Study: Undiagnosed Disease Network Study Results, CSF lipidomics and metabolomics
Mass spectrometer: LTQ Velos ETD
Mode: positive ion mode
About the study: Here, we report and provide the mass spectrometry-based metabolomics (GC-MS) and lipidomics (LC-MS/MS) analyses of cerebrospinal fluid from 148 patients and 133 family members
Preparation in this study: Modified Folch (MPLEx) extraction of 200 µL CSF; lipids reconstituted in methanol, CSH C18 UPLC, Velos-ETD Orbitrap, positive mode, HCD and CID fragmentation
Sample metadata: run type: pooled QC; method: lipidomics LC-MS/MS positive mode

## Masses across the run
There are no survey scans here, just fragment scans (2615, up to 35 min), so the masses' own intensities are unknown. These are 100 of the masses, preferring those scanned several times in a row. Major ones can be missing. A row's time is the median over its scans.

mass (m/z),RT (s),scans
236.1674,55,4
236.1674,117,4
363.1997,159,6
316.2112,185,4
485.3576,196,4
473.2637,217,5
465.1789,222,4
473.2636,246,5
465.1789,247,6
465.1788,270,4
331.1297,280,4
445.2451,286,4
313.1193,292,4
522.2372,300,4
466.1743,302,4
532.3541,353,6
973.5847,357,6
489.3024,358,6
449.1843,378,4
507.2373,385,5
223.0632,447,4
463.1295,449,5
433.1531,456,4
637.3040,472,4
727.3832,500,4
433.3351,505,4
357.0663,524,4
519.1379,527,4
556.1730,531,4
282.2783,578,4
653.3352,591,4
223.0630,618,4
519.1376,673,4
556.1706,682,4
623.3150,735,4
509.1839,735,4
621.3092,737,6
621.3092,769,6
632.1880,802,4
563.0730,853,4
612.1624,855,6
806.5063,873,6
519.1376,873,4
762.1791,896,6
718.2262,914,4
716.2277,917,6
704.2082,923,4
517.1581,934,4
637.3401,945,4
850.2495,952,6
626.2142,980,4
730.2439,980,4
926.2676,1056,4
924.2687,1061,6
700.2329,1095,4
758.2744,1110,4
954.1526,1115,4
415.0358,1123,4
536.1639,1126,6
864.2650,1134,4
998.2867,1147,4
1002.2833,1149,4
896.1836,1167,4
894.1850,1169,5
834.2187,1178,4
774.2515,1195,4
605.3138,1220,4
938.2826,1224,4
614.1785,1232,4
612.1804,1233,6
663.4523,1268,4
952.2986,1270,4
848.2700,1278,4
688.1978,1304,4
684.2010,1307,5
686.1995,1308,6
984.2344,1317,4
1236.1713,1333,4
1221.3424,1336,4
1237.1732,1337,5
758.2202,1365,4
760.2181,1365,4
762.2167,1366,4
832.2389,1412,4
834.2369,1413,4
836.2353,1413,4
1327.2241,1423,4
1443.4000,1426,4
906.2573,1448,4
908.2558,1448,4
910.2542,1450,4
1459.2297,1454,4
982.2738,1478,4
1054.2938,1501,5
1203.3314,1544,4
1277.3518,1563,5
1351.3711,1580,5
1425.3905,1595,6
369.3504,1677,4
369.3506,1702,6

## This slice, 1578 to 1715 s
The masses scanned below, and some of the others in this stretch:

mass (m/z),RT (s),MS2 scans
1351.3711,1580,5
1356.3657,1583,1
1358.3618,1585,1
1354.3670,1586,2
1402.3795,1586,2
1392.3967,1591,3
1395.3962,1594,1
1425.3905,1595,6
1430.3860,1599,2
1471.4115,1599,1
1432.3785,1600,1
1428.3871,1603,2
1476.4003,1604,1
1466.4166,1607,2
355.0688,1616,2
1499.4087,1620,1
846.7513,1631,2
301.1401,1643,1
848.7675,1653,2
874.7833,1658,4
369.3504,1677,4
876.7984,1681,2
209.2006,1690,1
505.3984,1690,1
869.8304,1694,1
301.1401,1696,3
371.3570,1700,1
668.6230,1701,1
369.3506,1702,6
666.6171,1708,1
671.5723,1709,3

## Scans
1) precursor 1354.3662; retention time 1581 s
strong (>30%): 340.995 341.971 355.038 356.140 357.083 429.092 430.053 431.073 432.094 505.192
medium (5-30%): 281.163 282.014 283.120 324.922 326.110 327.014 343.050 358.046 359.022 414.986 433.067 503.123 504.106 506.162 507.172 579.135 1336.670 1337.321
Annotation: Likely siloxane background ion. A better scan would help confirm this. Estimated probability 0.93.

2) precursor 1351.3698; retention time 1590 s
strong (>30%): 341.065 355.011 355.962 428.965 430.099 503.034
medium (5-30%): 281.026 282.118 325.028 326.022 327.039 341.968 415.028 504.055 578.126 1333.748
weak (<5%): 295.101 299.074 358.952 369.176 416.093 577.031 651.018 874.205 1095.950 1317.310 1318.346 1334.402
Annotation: Likely siloxane background ion. A better scan would help confirm this. Estimated probability 0.93.

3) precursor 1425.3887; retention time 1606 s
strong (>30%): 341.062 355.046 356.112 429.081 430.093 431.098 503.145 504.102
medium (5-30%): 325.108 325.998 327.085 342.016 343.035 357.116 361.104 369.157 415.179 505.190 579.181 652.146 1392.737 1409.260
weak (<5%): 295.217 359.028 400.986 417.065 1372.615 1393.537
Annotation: Likely siloxane background ion. A better scan would help confirm this. Estimated probability 0.93.

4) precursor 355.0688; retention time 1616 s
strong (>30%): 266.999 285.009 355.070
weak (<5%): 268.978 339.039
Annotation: Likely siloxane background ion. Estimated probability 0.95.

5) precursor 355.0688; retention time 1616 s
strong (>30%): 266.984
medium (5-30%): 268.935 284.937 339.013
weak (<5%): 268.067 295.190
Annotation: Likely siloxane background ion. A better scan would help confirm this. Estimated probability 0.93.

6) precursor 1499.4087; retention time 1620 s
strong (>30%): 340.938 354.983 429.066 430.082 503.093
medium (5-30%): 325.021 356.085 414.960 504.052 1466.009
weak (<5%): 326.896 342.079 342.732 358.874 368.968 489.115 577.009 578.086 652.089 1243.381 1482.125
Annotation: Likely siloxane background ion. A better scan would help confirm this. Estimated probability 0.93.

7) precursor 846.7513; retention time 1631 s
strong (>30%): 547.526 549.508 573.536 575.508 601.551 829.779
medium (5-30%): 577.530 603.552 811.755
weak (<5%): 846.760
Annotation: Tentative composition C53H100NO6+. A better scan would help confirm this. Estimated probability 0.84.
Peaks: 575.508 C37H67O4+; 601.551 C40H73O3+; 603.552 C36H75O6+; 846.760 C53H100NO6+ (precursor)

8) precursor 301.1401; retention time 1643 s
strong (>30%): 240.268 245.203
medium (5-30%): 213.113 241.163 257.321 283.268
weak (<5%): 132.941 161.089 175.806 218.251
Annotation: Tentative composition C16H22NaO4+. A better scan would help confirm this.

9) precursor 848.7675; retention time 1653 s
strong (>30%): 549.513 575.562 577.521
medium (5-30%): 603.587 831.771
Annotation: Tentative composition C53H102NO6+. A better scan would help confirm this. Estimated probability 0.64.
Peaks: 577.521 C37H69O4+

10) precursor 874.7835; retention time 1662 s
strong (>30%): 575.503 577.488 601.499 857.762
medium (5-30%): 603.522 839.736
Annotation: Tentative composition C55H104NO6+. Estimated probability 0.87.
Peaks: 575.503 C37H67O4+; 577.488 C36H65O5+; 857.762 C55H101O6+ (NH3 lost)

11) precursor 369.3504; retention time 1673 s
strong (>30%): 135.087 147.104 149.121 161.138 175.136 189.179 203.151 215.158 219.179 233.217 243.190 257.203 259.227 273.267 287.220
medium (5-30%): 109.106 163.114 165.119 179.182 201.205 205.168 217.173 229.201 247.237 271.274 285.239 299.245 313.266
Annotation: Composition C27H45+; not identified further. A better scan would help confirm this. Much of the strong signal is not assigned to this ion.

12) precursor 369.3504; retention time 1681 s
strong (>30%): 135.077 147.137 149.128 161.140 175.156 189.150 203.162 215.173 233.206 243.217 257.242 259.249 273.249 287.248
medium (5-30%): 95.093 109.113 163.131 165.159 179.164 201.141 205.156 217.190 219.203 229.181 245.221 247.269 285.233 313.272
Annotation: Tentative composition C27H45+. A better scan would help confirm this. Much of the strong signal is not assigned to this ion.

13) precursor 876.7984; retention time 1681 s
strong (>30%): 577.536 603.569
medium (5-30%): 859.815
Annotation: Tentative composition C55H106NO6+. A better scan would help confirm this.

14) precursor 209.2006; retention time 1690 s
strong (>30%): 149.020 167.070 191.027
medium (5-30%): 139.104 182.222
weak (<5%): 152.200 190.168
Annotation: Composition C13H25N2+; not identified further. A better scan would help confirm this. Much of the strong signal is not assigned to this ion.

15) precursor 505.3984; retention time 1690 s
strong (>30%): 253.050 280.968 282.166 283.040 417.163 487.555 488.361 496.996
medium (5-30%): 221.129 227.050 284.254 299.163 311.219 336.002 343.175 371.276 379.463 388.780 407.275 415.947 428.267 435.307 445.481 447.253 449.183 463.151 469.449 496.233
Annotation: Tentative composition C30H53N2O4+. A better scan would help confirm this. Much of the strong signal is not assigned to this ion.

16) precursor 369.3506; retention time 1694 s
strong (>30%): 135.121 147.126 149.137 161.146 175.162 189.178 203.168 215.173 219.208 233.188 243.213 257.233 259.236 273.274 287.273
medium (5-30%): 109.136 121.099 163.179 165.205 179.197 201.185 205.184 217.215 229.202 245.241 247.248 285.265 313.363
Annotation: Composition C27H45+; not identified further. A better scan would help confirm this. Much of the strong signal is not assigned to this ion.

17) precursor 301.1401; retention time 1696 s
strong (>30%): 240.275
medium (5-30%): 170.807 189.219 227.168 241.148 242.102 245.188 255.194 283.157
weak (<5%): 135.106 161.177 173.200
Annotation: Composition C16H22NaO4+; not identified further. This ion alone may not settle the call.

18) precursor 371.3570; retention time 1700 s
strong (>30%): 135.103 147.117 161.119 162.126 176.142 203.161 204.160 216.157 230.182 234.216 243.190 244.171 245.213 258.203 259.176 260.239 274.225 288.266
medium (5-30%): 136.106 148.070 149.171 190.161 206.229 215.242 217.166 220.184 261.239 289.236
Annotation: Tentative composition C27H45+. The selected precursor is its M+2 isotope peak.

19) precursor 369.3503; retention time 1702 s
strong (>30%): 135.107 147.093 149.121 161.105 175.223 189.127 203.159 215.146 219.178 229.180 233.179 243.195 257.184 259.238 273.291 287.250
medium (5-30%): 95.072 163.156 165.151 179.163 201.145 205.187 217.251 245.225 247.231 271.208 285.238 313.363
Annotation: Composition C27H45+; not identified further. A better scan would help confirm this. Much of the strong signal is not assigned to this ion.

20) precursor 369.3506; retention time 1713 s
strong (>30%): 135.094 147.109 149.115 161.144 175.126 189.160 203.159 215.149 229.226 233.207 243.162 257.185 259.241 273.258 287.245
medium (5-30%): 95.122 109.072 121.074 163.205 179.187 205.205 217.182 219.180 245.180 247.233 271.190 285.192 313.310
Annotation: Tentative composition C27H45+. A better scan would help confirm this. Much of the strong signal is not assigned to this ion.

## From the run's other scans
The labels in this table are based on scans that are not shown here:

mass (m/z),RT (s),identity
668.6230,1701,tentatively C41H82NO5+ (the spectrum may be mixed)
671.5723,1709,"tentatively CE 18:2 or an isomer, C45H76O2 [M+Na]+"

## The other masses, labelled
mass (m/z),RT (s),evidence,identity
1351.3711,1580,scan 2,probably a siloxane background ion
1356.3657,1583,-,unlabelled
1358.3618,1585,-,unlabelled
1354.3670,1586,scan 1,probably a siloxane background ion
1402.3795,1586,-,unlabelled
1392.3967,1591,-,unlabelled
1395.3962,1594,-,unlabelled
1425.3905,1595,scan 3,probably a siloxane background ion
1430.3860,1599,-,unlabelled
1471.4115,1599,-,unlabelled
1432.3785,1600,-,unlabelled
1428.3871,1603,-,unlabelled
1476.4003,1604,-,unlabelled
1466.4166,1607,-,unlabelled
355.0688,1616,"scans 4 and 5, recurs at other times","probably a siloxane background ion (perhaps background, or a peak's tail)"
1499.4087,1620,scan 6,probably a siloxane background ion
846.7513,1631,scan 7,tentatively C53H100NO6+
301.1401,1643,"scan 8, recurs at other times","tentatively C16H22NaO4+ (perhaps background, or a peak's tail)"
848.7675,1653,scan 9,tentatively C53H102NO6+
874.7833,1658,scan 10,tentatively C55H104NO6+
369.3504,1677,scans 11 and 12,probably C27H45+ (the spectrum may be mixed)
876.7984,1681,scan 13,tentatively C55H106NO6+
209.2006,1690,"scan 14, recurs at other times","probably C13H25N2+ (the spectrum may be mixed) (perhaps background, or a peak's tail)"
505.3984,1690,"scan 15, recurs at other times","tentatively C30H53N2O4+ (the spectrum may be mixed) (perhaps background, or a peak's tail)"
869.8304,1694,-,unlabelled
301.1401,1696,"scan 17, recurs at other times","probably C16H22NaO4+ (perhaps background, or a peak's tail)"
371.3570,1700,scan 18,perhaps an isotope peak of C27H45+
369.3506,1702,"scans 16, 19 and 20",probably C27H45+ (the spectrum may be mixed)
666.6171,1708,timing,probably [M+NH4]+ of the molecule that gives 671.5723 (tentatively CE 18:2 or an isomer)

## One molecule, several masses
- At 1709 s, 2 masses probably come from one molecule, tentatively CE 18:2 or an isomer (C45H76O2): 671.5723 [M+Na]+ and 666.6171 [M+NH4]+.